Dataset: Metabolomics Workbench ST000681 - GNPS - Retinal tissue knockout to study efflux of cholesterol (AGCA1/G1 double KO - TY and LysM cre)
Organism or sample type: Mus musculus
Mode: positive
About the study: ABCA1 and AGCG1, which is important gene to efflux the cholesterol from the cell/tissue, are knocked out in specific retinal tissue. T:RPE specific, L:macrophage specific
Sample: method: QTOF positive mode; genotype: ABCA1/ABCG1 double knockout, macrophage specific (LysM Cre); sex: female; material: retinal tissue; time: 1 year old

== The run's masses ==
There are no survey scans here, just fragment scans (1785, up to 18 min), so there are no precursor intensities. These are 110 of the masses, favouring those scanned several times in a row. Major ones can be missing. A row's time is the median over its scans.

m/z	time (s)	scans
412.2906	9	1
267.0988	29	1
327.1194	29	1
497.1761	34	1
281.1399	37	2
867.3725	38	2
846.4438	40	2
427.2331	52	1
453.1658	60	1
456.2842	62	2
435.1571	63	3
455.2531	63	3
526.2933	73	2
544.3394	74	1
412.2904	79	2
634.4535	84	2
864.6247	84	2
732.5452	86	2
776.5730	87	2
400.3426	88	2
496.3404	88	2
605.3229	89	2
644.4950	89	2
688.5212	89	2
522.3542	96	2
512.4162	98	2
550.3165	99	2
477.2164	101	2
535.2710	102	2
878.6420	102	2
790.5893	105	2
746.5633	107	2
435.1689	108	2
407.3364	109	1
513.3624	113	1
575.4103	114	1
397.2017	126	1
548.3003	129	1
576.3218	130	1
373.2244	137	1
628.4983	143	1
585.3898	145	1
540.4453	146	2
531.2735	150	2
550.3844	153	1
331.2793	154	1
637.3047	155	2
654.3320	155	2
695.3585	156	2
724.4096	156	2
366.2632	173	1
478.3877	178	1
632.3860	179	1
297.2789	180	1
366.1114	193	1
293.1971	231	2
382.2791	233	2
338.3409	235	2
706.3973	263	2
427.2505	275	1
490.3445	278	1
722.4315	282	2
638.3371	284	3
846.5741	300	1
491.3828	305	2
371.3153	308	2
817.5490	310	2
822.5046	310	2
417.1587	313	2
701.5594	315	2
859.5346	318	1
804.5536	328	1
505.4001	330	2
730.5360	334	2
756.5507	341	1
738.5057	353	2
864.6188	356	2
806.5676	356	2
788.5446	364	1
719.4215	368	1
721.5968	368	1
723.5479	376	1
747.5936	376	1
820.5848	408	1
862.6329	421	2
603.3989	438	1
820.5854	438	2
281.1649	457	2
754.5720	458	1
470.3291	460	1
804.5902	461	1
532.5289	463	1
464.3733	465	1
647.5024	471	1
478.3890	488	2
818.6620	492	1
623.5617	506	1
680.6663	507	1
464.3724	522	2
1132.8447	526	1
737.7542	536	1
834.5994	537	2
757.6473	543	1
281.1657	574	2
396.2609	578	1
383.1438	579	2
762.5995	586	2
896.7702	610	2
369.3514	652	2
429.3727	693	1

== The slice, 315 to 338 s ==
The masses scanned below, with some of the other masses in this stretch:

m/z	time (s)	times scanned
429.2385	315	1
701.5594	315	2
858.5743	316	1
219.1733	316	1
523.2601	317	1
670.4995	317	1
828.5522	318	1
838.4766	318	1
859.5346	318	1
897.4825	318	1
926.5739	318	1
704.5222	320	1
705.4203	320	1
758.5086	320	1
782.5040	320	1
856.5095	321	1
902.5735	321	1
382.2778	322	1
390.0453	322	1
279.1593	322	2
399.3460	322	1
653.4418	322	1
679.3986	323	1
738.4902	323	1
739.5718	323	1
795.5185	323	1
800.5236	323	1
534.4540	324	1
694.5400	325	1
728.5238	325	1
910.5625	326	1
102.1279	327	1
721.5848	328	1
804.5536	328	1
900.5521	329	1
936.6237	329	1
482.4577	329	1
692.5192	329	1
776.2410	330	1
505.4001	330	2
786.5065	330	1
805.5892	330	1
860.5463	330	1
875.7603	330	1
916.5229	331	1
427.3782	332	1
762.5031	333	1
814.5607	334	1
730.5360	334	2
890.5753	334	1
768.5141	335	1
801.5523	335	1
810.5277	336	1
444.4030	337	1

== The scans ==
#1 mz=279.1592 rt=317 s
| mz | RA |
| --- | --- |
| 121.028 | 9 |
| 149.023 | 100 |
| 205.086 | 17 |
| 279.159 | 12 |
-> [M+H]+ of C16H22O4; a weak lead is Dibutyl phthalate, CCCCOC(=O)c1ccccc1C(=O)OCCCC or something close to it. Class: Benzene and substituted derivatives.
Annotated peaks:
  121.028 C7H5O2+
  149.023 C8H5O3+
  205.086 C12H13O3+ (C4H10O lost)
  279.159 C16H23O4+ precursor

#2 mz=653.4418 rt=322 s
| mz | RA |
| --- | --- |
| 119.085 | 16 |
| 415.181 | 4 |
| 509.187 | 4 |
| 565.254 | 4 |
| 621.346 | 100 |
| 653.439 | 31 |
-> Best ion formula, uncertain: C40H61O7+. This ion alone may not settle the call. Much of the strong signal is not assigned to this ion.

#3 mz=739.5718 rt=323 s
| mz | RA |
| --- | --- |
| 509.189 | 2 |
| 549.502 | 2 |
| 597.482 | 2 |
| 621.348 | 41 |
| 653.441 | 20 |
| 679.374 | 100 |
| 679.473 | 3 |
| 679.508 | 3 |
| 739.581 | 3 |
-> The ion is C40H81N2NaO6P+. This ion alone may not settle the call. Much of the strong signal is not assigned to this ion.

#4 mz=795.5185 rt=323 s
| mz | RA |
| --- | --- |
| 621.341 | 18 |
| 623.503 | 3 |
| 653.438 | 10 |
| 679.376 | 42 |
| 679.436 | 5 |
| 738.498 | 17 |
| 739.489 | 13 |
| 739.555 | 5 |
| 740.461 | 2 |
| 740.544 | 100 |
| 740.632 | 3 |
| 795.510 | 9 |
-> Best ion formula, uncertain: C44H76O10P+. This ion alone may not settle the call.

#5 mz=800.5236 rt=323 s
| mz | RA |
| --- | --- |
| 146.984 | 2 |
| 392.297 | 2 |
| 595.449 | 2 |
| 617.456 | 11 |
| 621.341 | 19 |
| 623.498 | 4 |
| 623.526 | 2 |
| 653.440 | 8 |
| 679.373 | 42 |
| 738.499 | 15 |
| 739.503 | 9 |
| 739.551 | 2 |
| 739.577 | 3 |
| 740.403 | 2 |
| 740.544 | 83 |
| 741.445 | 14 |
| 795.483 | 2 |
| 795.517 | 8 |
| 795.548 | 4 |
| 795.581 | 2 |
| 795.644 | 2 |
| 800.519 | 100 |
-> Best ion formula, uncertain: C44H76NNaO8P+.

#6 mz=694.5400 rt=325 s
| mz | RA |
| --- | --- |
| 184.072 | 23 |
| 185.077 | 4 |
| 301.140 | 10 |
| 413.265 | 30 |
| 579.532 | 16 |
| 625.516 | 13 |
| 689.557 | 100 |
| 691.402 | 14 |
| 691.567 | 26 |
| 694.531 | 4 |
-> Best ion formula, uncertain: C37H77NO8P+. This scan alone may not settle the call. Much of the strong signal is not assigned to this ion.

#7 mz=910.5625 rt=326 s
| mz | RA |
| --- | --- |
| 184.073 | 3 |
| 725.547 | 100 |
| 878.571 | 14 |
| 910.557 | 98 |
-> Best ion formula, uncertain: C52H81NO10P+.

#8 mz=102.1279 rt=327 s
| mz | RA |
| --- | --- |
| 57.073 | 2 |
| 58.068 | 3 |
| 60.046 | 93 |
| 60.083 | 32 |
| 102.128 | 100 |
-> Best ion formula, uncertain: C6H16N+.

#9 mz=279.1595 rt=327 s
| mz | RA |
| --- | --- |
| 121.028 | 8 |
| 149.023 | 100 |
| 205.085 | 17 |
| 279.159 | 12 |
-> The ion is C16H23O4+. Class: Benzene and substituted derivatives. Possibly formed in the source.
Annotated peaks:
  121.028 C7H5O2+
  149.023 C8H5O3+
  205.085 C12H13O3+ (C4H10O lost)
  279.159 C16H23O4+ precursor

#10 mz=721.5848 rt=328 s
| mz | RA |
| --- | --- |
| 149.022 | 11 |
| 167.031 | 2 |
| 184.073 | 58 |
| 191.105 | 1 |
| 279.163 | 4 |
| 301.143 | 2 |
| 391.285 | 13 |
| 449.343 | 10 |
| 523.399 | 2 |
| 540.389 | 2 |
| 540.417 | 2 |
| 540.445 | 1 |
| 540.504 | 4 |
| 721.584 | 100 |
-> Best ion formula, uncertain: C39H82N2O7P+.
Annotated peaks:
  184.073 C5H15NO4P+
  721.584 C39H82N2O7P+ precursor

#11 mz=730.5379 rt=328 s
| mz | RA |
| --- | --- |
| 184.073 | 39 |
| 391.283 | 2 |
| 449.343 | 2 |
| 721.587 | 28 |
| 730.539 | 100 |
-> Level 3: PC 32:2 | C40H76NO8P | [M+H]+. Sum composition; the individual chains are not resolved.
Annotated peaks:
  184.073 C5H15NO4P+
  391.283 C24H39O4+
  730.539 C40H77NO8P+ precursor

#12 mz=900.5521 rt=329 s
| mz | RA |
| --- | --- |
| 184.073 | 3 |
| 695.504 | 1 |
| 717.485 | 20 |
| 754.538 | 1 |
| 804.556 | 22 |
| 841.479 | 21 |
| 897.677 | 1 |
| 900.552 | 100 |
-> Best ion formula, uncertain: C52H80NNaO8P+. This scan alone may not settle the call.
Annotated peaks:
  841.479 C49H71NaO8P+ (C3H9N lost)
  900.552 C52H80NNaO8P+ precursor

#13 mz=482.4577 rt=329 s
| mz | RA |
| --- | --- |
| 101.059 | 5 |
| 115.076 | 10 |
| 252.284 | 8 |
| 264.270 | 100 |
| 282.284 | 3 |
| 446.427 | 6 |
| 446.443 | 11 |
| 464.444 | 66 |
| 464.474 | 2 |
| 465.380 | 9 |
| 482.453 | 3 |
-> The ion is C30H60NO3+. This scan alone may not settle the call.

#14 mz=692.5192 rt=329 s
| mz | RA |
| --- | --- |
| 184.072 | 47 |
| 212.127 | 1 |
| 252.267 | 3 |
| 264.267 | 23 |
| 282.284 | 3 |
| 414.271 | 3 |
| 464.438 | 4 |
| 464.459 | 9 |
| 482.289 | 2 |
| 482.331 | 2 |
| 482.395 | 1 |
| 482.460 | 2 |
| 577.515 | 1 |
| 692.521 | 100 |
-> phosphatidylcholine; PC 29:0; C37H74NO8P; [M+H]+. Sum composition; the individual chains are not resolved.
Annotated peaks:
  184.072 C5H15NO4P+
  252.267 C17H34N+
  264.267 C18H34N+
  482.289 C22H45NO8P+
  692.521 C37H75NO8P+ precursor

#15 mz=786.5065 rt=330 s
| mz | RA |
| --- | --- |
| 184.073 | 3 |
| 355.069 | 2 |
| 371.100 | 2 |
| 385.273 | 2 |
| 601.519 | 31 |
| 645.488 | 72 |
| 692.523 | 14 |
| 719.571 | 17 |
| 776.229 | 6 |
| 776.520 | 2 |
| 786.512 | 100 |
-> [M+H]+ of PE 40:9, C45H72NO8P (rule-based lipid annotation). Sum composition; the individual chains are not resolved.
Annotated peaks:
  601.519 C39H69O4+
  645.488 C43H65O4+
  692.523 C44H70NO5+ (CH3O3P lost)
  786.512 C45H73NO8P+ precursor

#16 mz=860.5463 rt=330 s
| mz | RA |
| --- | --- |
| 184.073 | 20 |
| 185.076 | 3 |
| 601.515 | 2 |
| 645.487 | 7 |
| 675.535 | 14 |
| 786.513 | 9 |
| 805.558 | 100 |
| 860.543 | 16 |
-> Best ion formula, uncertain: C48H79NO10P+. Much of the strong signal is not assigned to this ion.

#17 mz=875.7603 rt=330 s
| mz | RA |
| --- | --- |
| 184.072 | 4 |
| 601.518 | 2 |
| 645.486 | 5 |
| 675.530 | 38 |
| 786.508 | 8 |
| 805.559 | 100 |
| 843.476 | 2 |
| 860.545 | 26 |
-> Best ion formula, uncertain: C50H104N2O7P+. This scan alone may not settle the call. Much of the strong signal is not assigned to this ion.

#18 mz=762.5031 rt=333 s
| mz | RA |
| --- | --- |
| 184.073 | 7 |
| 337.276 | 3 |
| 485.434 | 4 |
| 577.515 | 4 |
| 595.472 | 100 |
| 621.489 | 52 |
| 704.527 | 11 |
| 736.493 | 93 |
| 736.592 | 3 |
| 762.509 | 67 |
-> Best ion formula, uncertain: C43H73NO8P+. This scan alone may not settle the call.
Annotated peaks:
  184.073 C5H15NO4P+
  485.434 C33H57O2+
  577.515 C37H69O4+
  621.489 C41H65O4+
  736.493 C41H71NO8P+ (C2H2 lost)
  762.509 C43H73NO8P+ precursor

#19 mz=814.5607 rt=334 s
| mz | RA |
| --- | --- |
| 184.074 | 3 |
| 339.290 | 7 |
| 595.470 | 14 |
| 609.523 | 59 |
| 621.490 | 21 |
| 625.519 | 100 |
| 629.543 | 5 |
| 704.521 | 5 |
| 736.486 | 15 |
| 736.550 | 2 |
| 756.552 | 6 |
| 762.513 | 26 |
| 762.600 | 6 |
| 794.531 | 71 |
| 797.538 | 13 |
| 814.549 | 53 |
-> The ion is C44H81NO10P+. Class: Glycerophospholipids.
Annotated peaks:
  339.290 C21H39O3+
  595.470 C32H68O7P+
  704.521 C38H75NO8P+
  736.486 C41H71NO8P+
  756.552 C42H79NO8P+ (C2H2O2 lost)
  762.513 C44H75O8P+•
  814.549 C44H81NO10P+ precursor

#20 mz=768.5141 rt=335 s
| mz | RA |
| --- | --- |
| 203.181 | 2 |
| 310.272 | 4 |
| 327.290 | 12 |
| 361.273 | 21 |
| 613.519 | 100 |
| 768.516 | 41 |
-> Best ion formula, uncertain: C42H75NO9P+. Class: Glycerophospholipids. This scan alone may not settle the call.
Annotated peaks:
  310.272 C19H36NO2+
  327.290 C20H39O3+
  361.273 C23H37O3+
  613.519 C40H69O4+
  768.516 C42H75NO9P+ precursor

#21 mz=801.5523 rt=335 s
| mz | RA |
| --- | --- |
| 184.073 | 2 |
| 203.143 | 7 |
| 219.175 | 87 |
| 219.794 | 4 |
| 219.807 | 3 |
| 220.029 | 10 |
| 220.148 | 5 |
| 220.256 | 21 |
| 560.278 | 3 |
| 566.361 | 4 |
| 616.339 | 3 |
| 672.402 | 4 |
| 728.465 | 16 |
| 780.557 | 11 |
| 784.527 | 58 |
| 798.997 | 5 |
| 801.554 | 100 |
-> Tentatively Irganox 3114, CC(C)(C)c1cc(Cn2c(=O)n(Cc3cc(C(C)(C)C)c(O)c(C(C)(C)C)c3)c(=O)n(Cc3cc(C(C)(C)C)c(O)c(C(C)(C)C)c3)c2=O)cc(C(C)(C)C)c1O (C48H69N3O6, [M+NH4]+). Class: Benzene and substituted derivatives.
Annotated peaks:
  203.143 C14H19O+
  219.175 C15H23O+
  672.402 C40H54N3O6+
  728.465 C44H62N3O6+ (C4H11N lost)
  784.527 C48H70N3O6+ (NH3 lost)
  801.554 C48H73N4O6+ precursor
Structure candidates for C48H69N3O6 [M+NH4]+, most likely first:
  0.65 Irganox 3114, CC(C)(C)c1cc(Cn2c(=O)n(Cc3cc(C(C)(C)C)c(O)c(C(C)(C)C)c3)c(=O)n(Cc3cc(C(C)(C)C)c(O)c(C(C)(C)C)c3)c2=O)cc(C(C)(C)C)c1O
  0.35 other

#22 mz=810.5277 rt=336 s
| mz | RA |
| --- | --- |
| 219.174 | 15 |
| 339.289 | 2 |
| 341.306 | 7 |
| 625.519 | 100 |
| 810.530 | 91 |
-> phosphatidylserine; PS 38:5; C44H76NO10P; [M+H]+. Only the total of carbons and double bonds is known.
Annotated peaks:
  219.174 C15H23O+
  341.306 C21H41O3+
  810.530 C44H77NO10P+ precursor

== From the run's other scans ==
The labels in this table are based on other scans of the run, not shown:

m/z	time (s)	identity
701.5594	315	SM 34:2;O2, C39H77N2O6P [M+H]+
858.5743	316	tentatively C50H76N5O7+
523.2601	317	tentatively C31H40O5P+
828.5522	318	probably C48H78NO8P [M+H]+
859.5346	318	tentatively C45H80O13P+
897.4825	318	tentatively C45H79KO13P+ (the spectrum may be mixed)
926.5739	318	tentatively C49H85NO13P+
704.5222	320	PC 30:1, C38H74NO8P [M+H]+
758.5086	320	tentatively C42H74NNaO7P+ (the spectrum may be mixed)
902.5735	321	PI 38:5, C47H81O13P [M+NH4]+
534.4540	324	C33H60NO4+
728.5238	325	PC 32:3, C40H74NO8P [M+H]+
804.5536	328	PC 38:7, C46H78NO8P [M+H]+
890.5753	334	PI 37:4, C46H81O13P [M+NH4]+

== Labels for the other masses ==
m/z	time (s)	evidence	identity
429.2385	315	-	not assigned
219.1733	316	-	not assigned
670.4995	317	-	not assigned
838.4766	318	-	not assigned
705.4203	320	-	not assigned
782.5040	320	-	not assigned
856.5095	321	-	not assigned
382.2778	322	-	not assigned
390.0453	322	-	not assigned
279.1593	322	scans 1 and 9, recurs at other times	tentatively Dibutyl phthalate or an isomer, C16H22O4 [M+H]+, usually a lab contaminant (perhaps background, or a peak's tail)
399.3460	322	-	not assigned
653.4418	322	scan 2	tentatively C40H61O7+ (the spectrum may be mixed)
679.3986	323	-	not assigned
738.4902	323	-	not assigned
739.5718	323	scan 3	probably C40H81N2NaO6P+ (the spectrum may be mixed)
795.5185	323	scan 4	tentatively C44H76O10P+
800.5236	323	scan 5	tentatively C44H76NNaO8P+
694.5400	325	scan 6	tentatively C37H77NO8P+ (the spectrum may be mixed)
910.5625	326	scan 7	tentatively C52H81NO10P+
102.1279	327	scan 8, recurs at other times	tentatively C6H16N+ (perhaps background, or a peak's tail)
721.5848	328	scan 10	tentatively C39H82N2O7P+
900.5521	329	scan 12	tentatively C52H80NNaO8P+
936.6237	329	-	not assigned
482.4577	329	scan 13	probably C30H60NO3+
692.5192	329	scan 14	PC 29:0, C37H74NO8P [M+H]+
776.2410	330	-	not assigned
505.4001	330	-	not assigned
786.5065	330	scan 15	PE 40:9, C45H72NO8P [M+H]+
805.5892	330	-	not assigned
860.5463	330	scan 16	tentatively C48H79NO10P+ (the spectrum may be mixed)
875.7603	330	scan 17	tentatively C50H104N2O7P+ (the spectrum may be mixed)
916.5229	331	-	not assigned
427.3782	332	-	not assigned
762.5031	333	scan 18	tentatively C43H73NO8P+
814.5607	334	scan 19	C44H81NO10P+
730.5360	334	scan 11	PC 32:2, C40H76NO8P [M+H]+
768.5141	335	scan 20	tentatively C42H75NO9P+
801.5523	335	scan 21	tentatively Irganox 3114, C48H69N3O6 [M+NH4]+, usually a lab contaminant
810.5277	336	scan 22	PS 38:5, C44H76NO10P [M+H]+
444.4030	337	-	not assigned